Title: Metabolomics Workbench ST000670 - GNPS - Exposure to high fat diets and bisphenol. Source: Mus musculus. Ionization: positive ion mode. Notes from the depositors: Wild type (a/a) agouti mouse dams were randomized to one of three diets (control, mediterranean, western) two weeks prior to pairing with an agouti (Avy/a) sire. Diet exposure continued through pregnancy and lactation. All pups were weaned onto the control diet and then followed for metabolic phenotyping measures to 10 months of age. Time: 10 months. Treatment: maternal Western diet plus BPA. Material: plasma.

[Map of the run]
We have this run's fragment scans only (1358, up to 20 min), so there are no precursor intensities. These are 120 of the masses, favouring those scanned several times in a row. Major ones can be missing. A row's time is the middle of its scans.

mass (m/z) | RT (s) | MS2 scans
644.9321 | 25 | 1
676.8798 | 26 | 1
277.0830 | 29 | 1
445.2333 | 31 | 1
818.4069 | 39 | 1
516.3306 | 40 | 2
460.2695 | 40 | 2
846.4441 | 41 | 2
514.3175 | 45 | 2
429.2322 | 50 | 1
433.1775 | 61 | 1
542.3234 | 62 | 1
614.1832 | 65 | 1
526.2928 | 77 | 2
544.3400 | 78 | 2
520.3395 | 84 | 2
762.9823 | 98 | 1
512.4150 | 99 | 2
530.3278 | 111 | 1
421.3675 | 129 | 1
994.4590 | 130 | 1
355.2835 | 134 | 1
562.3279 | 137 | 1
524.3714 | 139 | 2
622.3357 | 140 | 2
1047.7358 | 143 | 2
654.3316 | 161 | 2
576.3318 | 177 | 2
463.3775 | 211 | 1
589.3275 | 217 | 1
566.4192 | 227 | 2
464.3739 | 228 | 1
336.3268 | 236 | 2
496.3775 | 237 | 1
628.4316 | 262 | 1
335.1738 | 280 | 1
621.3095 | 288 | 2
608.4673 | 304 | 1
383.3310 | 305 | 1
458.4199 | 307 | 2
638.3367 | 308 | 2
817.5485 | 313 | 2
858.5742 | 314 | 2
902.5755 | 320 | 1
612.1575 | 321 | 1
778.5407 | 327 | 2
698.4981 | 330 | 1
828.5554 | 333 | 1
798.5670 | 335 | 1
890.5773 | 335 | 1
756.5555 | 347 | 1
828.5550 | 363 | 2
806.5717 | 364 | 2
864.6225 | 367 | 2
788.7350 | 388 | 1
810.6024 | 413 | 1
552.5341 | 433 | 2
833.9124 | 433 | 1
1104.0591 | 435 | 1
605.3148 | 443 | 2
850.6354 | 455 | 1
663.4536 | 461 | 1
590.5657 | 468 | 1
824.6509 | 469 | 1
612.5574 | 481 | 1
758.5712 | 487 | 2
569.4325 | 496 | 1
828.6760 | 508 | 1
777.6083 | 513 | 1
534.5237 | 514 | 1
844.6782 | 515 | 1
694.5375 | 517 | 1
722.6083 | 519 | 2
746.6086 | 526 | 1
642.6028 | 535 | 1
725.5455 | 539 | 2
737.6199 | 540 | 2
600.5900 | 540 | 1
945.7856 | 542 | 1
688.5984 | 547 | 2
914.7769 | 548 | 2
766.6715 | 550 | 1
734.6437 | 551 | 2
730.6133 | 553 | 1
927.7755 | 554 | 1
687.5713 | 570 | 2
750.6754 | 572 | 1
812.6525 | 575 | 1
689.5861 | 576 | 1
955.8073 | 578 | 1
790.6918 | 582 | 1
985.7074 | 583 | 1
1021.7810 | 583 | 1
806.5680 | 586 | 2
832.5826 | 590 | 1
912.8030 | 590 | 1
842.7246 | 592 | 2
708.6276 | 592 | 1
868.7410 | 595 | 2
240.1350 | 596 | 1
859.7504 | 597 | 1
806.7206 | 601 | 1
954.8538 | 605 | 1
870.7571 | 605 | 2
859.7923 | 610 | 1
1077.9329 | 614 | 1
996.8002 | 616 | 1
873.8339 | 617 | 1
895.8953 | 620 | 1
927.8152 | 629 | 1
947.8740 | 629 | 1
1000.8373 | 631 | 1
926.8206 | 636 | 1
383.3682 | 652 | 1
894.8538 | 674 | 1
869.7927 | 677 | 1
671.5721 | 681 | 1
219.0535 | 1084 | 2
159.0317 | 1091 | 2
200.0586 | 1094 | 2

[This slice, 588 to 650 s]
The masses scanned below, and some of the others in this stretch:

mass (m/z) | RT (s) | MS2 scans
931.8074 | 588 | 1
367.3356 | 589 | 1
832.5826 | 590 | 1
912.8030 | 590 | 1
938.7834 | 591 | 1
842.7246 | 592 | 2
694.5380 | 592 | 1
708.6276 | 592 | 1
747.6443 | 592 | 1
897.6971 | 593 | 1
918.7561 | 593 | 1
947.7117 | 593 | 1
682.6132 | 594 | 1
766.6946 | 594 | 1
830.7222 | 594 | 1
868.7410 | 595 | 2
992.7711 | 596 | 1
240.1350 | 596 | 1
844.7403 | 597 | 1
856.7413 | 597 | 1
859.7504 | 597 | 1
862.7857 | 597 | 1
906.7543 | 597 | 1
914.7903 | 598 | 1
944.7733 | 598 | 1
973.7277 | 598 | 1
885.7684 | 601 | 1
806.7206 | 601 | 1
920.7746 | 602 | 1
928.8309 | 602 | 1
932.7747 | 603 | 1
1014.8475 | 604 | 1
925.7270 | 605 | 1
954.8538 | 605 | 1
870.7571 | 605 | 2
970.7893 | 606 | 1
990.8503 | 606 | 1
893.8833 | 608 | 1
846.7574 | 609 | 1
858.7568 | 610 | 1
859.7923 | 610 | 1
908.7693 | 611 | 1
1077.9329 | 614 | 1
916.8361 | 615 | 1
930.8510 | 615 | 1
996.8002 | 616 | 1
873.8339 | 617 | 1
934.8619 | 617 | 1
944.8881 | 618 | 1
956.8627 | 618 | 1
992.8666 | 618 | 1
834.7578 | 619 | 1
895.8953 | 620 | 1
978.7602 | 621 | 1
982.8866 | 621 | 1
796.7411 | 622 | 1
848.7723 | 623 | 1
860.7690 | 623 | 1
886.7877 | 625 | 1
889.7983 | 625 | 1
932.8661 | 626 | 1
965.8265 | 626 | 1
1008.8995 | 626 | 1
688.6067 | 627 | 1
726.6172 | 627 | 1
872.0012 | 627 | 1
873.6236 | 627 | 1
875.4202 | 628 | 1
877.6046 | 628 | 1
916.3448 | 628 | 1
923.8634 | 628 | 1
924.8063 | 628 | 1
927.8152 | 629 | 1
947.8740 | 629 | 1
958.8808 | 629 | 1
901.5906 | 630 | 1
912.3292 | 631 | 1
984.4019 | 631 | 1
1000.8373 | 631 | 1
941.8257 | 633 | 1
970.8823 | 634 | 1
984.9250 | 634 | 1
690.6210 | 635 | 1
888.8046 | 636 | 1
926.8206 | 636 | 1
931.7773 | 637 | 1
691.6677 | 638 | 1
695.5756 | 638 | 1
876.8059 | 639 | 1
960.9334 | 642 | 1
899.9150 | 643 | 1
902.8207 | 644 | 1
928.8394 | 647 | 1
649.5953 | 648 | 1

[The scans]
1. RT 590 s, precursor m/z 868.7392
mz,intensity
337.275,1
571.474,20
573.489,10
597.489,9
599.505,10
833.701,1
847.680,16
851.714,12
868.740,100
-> [M+NH4]+ of TG 52:6, C55H94O6 (rule-based lipid annotation).
Peak assignments: m/z 868.740 C55H98NO6+ (precursor) | m/z 851.714 C55H95O6+ loss of NH3 | m/z 833.701 C55H93O5+ loss of H2O + NH3 | m/z 599.505 C39H67O4+ | m/z 597.489 C39H65O4+ | m/z 573.489 C37H65O4+ | m/z 571.474 C37H63O4+ | m/z 337.275 C21H37O3+

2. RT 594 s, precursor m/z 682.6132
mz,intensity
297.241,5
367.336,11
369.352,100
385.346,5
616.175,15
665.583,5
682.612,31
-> Lipid CE 18:2;O (C45H76O3, [M+NH4]+); chains and positions are not fixed. Estimated probability 0.92.
Peak assignments: m/z 682.612 C45H80NO3+ (precursor) | m/z 665.583 C45H77O3+ loss of NH3 | m/z 385.346 C27H45O+ | m/z 369.352 C27H45+ | m/z 367.336 C27H43+ | m/z 297.241 C18H33O3+

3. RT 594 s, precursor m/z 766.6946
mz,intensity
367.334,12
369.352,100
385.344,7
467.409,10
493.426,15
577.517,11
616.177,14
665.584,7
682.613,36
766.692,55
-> Best ion formula, uncertain: C47H92NO6+. Estimated probability 0.77.
Peak assignments: m/z 766.692 C47H92NO6+ (precursor) | m/z 682.613 C45H80NO3+ | m/z 577.517 C37H69O4+ | m/z 493.426 C31H57O4+ | m/z 467.409 C29H55O4+ | m/z 385.344 C27H45O+ | m/z 369.352 C27H45+ | m/z 367.334 C27H43+

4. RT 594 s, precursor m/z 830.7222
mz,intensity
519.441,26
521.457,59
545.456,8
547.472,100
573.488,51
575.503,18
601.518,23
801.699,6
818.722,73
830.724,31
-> Composition C52H96NO6+; not identified further. Estimated probability 0.98. Class: Glycerolipids.
Peak assignments: m/z 830.724 C52H96NO6+ (precursor) | m/z 801.699 C51H93O6+ loss of CH3N | m/z 601.518 C39H69O4+ | m/z 575.503 C37H67O4+ | m/z 573.488 C37H65O4+ | m/z 547.472 C35H63O4+ | m/z 545.456 C35H61O4+ | m/z 521.457 C33H61O4+ | m/z 519.441 C33H59O4+

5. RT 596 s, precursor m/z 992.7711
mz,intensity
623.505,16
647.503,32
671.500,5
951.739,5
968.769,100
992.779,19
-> Composition C65H102NO6+; not identified further.

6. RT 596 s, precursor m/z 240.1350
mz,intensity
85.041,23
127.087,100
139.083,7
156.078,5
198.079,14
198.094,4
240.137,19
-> Best ion formula, uncertain: C11H18N3O3+. Estimated probability 0.59.
Peak assignments: m/z 240.137 C11H18N3O3+ (precursor) | m/z 127.087 C6H11N2O+ | m/z 85.041 C3H5N2O+

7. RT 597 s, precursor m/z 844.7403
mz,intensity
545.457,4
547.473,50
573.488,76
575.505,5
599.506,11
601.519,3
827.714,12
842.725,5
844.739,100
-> Level 3: TG 50:4 | C53H94O6 | [M+NH4]+.
Peak assignments: m/z 844.739 C53H98NO6+ (precursor) | m/z 827.714 C53H95O6+ loss of NH3 | m/z 601.519 C39H69O4+ | m/z 599.506 C39H67O4+ | m/z 575.505 C37H67O4+ | m/z 573.488 C37H65O4+ | m/z 547.473 C35H63O4+ | m/z 545.457 C35H61O4+

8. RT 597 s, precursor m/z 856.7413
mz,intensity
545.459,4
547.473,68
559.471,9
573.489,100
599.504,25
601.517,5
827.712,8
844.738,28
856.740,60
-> Composition C54H98NO6+; not identified further. Estimated probability 0.99.
Peak assignments: m/z 856.740 C54H98NO6+ (precursor) | m/z 827.712 C53H95O6+ loss of CH3N | m/z 601.517 C39H69O4+ | m/z 599.504 C39H67O4+ | m/z 573.489 C37H65O4+ | m/z 559.471 C36H63O4+ | m/z 547.473 C35H63O4+ | m/z 545.459 C35H61O4+

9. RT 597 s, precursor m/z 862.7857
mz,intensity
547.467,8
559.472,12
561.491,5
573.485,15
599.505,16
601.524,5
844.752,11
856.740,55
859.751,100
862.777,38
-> Best ion formula, uncertain: C54H104NO6+. Some main peaks are unassigned, so the spectrum may be mixed.

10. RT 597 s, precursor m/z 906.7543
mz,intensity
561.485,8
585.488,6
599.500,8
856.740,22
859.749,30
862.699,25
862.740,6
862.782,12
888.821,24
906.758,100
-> Best ion formula, uncertain: C58H100NO6+. Estimated probability 0.83. Class: Glycerolipids.
Peak assignments: m/z 906.758 C58H100NO6+ (precursor) | m/z 862.699 C55H92NO6+ loss of C3H8 | m/z 856.740 C54H98NO6+ loss of C4H2 | m/z 599.500 C39H67O4+ | m/z 585.488 C38H65O4+ | m/z 561.485 C36H65O4+

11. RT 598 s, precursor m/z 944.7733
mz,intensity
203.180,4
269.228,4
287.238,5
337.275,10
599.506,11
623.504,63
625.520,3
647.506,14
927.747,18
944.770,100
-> triacylglycerol; TG 58:10; C61H98O6; [M+NH4]+.
Peak assignments: m/z 944.770 C61H102NO6+ (precursor) | m/z 927.747 C61H99O6+ loss of NH3 | m/z 647.506 C43H67O4+ | m/z 625.520 C41H69O4+ | m/z 623.504 C41H67O4+ | m/z 599.506 C39H67O4+ | m/z 337.275 C21H37O3+ | m/z 287.238 C20H31O+ | m/z 269.228 C20H29+ | m/z 203.180 C15H23+

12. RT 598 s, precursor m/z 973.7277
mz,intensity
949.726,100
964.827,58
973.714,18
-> Composition C63H98NaO6+; not identified further. Another ion of the same compound would help confirm this.

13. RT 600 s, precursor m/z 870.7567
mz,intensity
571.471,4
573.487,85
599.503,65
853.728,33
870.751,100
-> [M+NH4]+ of TG 52:5, C55H96O6 (rule-based lipid annotation).
Peak assignments: m/z 870.751 C55H100NO6+ (precursor) | m/z 853.728 C55H97O6+ loss of NH3 | m/z 599.503 C39H67O4+ | m/z 573.487 C37H65O4+ | m/z 571.471 C37H63O4+

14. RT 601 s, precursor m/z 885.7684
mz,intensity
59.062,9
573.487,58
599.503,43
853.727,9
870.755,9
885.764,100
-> Best ion formula, uncertain: C55H101N2O6+. Another ion of the same compound would help confirm this. Estimated probability 0.85.

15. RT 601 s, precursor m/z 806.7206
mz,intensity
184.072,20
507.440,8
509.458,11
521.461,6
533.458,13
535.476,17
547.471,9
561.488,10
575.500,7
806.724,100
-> Lipid: TG 47:2 (C50H92O6, [M+NH4]+).
Peak assignments: m/z 806.724 C50H96NO6+ (precursor) | m/z 575.500 C37H67O4+ | m/z 561.488 C36H65O4+ | m/z 547.471 C35H63O4+ | m/z 535.476 C34H63O4+ | m/z 533.458 C34H61O4+ | m/z 521.461 C33H61O4+ | m/z 509.458 C32H61O4+ | m/z 507.440 C32H59O4+

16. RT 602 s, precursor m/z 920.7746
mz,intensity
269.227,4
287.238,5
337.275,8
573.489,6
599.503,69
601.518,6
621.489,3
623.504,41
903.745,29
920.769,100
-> triacylglycerol; TG 56:8; C59H98O6; [M+NH4]+.
Peak assignments: m/z 920.769 C59H102NO6+ (precursor) | m/z 903.745 C59H99O6+ loss of NH3 | m/z 623.504 C41H67O4+ | m/z 621.489 C41H65O4+ | m/z 601.518 C39H69O4+ | m/z 599.503 C39H67O4+ | m/z 573.489 C37H65O4+ | m/z 337.275 C21H37O3+ | m/z 287.238 C20H31O+ | m/z 269.227 C20H29+

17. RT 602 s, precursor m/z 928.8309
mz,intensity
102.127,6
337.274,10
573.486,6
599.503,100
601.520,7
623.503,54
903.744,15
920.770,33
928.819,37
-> Best ion formula, uncertain: C59H110NO6+.

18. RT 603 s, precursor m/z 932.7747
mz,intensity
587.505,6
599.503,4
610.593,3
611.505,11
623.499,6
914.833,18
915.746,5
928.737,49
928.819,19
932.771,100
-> Best ion formula, uncertain: C60H102NO6+.

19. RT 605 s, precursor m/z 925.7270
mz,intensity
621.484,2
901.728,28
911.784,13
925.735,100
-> Elutes with scan 16, and the two masses fit one molecule, C59H98O6, as [M+NH4]+ there and [M+Na]+ here. So this ion is probably C59H98NaO6+.

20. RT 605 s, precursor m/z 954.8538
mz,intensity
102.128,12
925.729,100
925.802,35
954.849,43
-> Best ion formula, uncertain: C61H112NO6+.

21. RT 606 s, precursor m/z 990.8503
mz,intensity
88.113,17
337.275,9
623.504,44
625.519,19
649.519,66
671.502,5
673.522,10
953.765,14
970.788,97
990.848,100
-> Best ion formula, uncertain: C64H112NO6+. Estimated probability 0.61.
Peak assignments: m/z 990.848 C64H112NO6+ (precursor) | m/z 649.519 C43H69O4+ | m/z 625.519 C41H69O4+ | m/z 623.504 C41H67O4+ | m/z 337.275 C21H37O3+

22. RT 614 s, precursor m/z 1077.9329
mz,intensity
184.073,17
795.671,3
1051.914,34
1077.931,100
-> A weak lead: SM 60:4;O3, C65H125N2O7P, [M+H]+. Estimated probability 0.51.
Peak assignments: m/z 1077.931 C65H126N2O7P+ (precursor) | m/z 1051.914 C63H124N2O7P+ loss of C2H2 | m/z 795.671 C47H92N2O5P+ | m/z 184.073 C5H15NO4P+

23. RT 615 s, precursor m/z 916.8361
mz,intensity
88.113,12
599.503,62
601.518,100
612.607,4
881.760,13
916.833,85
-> C58H110NO6+; most likely C58H106O6 as [M+NH4]+. No structure assigned. Estimated probability 0.95. Class: Glycerolipids.
Peak assignments: m/z 916.833 C58H110NO6+ (precursor) | m/z 612.607 C42H78NO+ | m/z 601.518 C39H69O4+

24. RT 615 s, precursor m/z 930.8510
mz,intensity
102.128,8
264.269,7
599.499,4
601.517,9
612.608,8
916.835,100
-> Best ion formula, uncertain: C59H112NO6+. Estimated probability 0.75.
Peak assignments: m/z 916.835 C58H110NO6+ loss of CH2 | m/z 612.608 C42H78NO+ | m/z 601.517 C39H69O4+ | m/z 264.269 C18H34N+

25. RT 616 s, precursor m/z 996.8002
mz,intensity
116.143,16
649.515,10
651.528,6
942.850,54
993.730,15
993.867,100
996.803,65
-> Best ion formula, uncertain: C65H106NO6+. Some main peaks are unassigned, so the spectrum may be mixed.

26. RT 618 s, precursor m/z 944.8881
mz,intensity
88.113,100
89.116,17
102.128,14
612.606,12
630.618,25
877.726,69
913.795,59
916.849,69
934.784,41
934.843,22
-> Low-mass fragments fit 102.128 C6H16N+, 88.113 C5H14N+. No confident formula. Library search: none.

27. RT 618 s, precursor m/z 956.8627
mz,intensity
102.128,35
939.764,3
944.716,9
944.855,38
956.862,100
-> Best ion formula, uncertain: C61H114NO6+. A better scan would help confirm this.

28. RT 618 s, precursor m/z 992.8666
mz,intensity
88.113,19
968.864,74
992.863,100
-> Best ion formula, uncertain: C64H114NO6+. A better scan would help confirm this.

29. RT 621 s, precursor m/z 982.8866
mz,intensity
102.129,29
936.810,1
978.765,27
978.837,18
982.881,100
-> Best ion formula, uncertain: C63H116NO6+. A better scan would help confirm this.

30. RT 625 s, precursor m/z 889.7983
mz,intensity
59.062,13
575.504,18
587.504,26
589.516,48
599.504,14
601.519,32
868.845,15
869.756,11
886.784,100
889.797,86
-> Composition C55H105N2O6+; not identified further. Another ion of the same compound would help confirm this. Estimated probability 0.96.
Peak assignments: m/z 889.797 C55H105N2O6+ (precursor) | m/z 599.504 C34H67N2O6+

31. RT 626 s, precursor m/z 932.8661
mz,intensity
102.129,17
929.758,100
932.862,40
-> Best ion formula, uncertain: C59H114NO6+. A better scan would help confirm this. Some main peaks are unassigned, so the spectrum may be mixed.

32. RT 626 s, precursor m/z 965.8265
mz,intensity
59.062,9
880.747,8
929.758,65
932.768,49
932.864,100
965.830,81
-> Best ion formula, uncertain: C61H109N2O6+. Another ion of the same compound would help confirm this. Some main peaks are unassigned, so the spectrum may be mixed.

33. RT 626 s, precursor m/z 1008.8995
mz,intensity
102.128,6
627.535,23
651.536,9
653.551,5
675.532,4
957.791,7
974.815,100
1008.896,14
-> Best ion formula, uncertain: C65H118NO6+. Some main peaks are unassigned, so the spectrum may be mixed.

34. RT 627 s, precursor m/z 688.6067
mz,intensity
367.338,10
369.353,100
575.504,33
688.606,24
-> Composition C47H78NO2+; not identified further. Estimated probability 1.00.
Peak assignments: m/z 688.606 C47H78NO2+ (precursor) | m/z 369.353 C27H45+ | m/z 367.338 C27H43+

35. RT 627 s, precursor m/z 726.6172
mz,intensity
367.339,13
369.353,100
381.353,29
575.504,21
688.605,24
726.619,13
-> Best ion formula, uncertain: C50H80NO2+. Estimated probability 0.65.
Peak assignments: m/z 726.619 C50H80NO2+ (precursor) | m/z 688.605 C47H78NO2+ loss of C3H2 | m/z 381.353 C28H45+ | m/z 369.353 C27H45+ | m/z 367.339 C27H43+

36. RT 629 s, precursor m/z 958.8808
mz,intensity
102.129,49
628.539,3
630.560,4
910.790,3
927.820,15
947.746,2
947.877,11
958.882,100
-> Best ion formula, uncertain: C61H116NO6+. Estimated probability 0.76.

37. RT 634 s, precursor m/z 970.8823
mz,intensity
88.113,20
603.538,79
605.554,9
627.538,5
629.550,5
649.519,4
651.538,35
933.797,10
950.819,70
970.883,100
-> Best ion formula, uncertain: C62H116NO6+. Estimated probability 0.65.
Peak assignments: m/z 970.883 C62H116NO6+ (precursor) | m/z 629.550 C41H73O4+ | m/z 627.538 C41H71O4+ | m/z 605.554 C39H73O4+ | m/z 603.538 C39H71O4+

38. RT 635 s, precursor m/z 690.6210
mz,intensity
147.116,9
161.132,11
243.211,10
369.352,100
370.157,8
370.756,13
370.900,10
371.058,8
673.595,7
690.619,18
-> Level 3: CE 20:4 | C47H76O2 | [M+NH4]+.
Peak assignments: m/z 690.619 C47H80NO2+ (precursor) | m/z 673.595 C47H77O2+ loss of NH3 | m/z 369.352 C27H45+ | m/z 243.211 C18H27+ | m/z 161.132 C12H17+ | m/z 147.116 C11H15+

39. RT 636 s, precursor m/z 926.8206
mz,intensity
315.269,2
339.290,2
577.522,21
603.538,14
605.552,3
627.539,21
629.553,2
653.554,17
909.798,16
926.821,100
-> triacylglycerol; TG 56:5; C59H104O6; [M+NH4]+. Only the total of carbons and double bonds is known.
Peak assignments: m/z 926.821 C59H108NO6+ (precursor) | m/z 909.798 C59H105O6+ loss of NH3 | m/z 653.554 C43H73O4+ | m/z 629.553 C41H73O4+ | m/z 627.539 C41H71O4+ | m/z 605.552 C39H73O4+ | m/z 603.538 C39H71O4+ | m/z 577.522 C37H69O4+ | m/z 339.290 C21H39O3+ | m/z 315.269 C22H35O+

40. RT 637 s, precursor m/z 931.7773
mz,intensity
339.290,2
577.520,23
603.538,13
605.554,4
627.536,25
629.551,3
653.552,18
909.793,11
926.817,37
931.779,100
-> Comes out with scan 39, and together they fit one molecule, C59H104O6, as [M+NH4]+ there and [M+Na]+ here. That would make the ion C59H104NaO6+.

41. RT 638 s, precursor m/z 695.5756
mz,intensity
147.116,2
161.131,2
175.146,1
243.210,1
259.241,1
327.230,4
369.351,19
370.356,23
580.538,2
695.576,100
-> Appears at about the same time as scan 38, and the two masses fit one molecule, C47H76O2, as [M+NH4]+ there and [M+Na]+ here. A weak lead: CE 20:4, C47H76O2, [M+Na]+. Estimated probability 0.66.

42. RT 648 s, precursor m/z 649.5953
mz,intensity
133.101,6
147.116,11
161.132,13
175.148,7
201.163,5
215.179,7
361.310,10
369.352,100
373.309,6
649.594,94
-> A weak lead: CE 18:2, C45H76O2, [M+H]+. Estimated probability 0.56.
Peak assignments: m/z 649.594 C45H77O2+ (precursor) | m/z 373.309 C25H41O2+ | m/z 369.352 C27H45+ | m/z 361.310 C24H41O2+ | m/z 215.179 C16H23+ | m/z 201.163 C15H21+ | m/z 175.148 C13H19+ | m/z 161.132 C12H17+ | m/z 147.116 C11H15+ | m/z 133.101 C10H13+

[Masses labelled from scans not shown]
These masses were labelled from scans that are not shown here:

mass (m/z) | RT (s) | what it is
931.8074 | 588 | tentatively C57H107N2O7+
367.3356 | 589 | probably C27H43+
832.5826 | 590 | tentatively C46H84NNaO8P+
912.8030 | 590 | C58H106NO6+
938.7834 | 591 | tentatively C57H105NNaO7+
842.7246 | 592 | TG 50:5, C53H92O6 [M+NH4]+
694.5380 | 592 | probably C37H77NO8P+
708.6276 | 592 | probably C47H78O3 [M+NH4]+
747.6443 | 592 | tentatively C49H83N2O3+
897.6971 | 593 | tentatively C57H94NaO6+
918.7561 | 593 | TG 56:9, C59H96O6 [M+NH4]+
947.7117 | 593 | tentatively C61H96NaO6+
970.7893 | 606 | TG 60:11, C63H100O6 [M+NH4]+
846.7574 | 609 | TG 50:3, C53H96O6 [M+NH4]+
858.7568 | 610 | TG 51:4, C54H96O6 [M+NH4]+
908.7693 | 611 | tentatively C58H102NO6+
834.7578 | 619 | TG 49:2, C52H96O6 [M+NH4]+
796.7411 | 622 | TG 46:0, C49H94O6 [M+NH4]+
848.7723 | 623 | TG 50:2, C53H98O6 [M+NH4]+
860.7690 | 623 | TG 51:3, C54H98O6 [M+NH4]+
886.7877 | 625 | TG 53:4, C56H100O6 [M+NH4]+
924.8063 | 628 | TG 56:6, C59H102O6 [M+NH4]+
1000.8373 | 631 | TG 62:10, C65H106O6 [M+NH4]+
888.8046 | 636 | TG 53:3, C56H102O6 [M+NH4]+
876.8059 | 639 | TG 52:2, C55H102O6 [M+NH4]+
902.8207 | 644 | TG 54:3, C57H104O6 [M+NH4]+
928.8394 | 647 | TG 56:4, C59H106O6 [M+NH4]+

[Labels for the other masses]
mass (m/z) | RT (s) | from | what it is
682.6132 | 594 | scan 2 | CE 18:2;O, C45H76O3 [M+NH4]+
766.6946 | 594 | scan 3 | tentatively C47H92NO6+
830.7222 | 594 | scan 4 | C52H96NO6+
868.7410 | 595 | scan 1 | TG 52:6, C55H94O6 [M+NH4]+
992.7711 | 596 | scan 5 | probably C65H102NO6+
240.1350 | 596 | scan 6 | tentatively C11H18N3O3+
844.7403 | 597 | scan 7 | TG 50:4, C53H94O6 [M+NH4]+
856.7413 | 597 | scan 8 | C54H98NO6+
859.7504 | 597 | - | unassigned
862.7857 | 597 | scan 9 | tentatively C54H104NO6+ (the spectrum may be mixed)
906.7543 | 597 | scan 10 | tentatively C58H100NO6+
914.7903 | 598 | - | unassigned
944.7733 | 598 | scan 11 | TG 58:10, C61H98O6 [M+NH4]+
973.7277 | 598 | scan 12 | probably C63H98NaO6+
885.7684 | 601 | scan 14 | tentatively C55H101N2O6+
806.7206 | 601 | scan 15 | TG 47:2, C50H92O6 [M+NH4]+
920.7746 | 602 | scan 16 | TG 56:8, C59H98O6 [M+NH4]+
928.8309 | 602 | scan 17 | tentatively C59H110NO6+
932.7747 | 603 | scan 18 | tentatively C60H102NO6+
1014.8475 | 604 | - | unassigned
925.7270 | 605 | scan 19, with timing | probably [M+Na]+ of the molecule that gives 920.7746 (TG 56:8)
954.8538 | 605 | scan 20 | tentatively C61H112NO6+
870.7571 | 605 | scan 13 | TG 52:5, C55H96O6 [M+NH4]+
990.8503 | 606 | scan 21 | tentatively C64H112NO6+
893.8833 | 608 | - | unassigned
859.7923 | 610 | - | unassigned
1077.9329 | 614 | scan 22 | tentatively SM 60:4;O3, C65H125N2O7P [M+H]+
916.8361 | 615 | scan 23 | probably C58H106O6 [M+NH4]+
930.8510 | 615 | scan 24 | tentatively C59H112NO6+
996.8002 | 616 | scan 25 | tentatively C65H106NO6+ (the spectrum may be mixed)
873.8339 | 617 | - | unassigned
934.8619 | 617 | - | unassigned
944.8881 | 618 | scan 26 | unassigned
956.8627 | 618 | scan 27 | tentatively C61H114NO6+
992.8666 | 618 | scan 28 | tentatively C64H114NO6+
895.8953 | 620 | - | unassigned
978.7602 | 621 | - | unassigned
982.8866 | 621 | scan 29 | tentatively C63H116NO6+
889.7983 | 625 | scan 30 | probably C55H105N2O6+
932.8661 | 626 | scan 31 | tentatively C59H114NO6+ (the spectrum may be mixed)
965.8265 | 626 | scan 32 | tentatively C61H109N2O6+ (the spectrum may be mixed)
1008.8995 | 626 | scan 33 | tentatively C65H118NO6+ (the spectrum may be mixed)
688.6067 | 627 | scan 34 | C47H78NO2+
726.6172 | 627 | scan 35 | tentatively C50H80NO2+
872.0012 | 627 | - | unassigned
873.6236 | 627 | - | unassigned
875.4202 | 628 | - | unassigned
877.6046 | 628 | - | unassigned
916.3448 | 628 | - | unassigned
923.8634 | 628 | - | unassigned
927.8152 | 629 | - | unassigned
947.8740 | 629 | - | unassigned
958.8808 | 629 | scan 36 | tentatively C61H116NO6+
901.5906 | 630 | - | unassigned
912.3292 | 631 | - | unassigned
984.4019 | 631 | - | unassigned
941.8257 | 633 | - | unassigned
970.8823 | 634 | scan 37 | tentatively C62H116NO6+
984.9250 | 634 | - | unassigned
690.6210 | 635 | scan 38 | CE 20:4, C47H76O2 [M+NH4]+
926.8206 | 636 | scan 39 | TG 56:5, C59H104O6 [M+NH4]+
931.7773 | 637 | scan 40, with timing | probably [M+Na]+ of the molecule that gives 926.8206 (TG 56:5)
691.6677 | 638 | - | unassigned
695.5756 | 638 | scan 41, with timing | probably [M+Na]+ of the molecule that gives 690.6210 (CE 20:4)
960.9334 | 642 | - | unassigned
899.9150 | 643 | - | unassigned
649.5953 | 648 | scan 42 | tentatively CE 18:2, C45H76O2 [M+H]+

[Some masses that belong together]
- At 602 s, 2 masses probably come from one molecule, TG 56:8 (C59H98O6): 920.7746 [M+NH4]+ and 925.7270 [M+Na]+.
- At 635 s, 2 masses probably come from one molecule, CE 20:4 (C47H76O2): 690.6210 [M+NH4]+ and 695.5756 [M+Na]+.
- At 636 s, 2 masses probably come from one molecule, TG 56:5 (C59H104O6): 926.8206 [M+NH4]+ and 931.7773 [M+Na]+.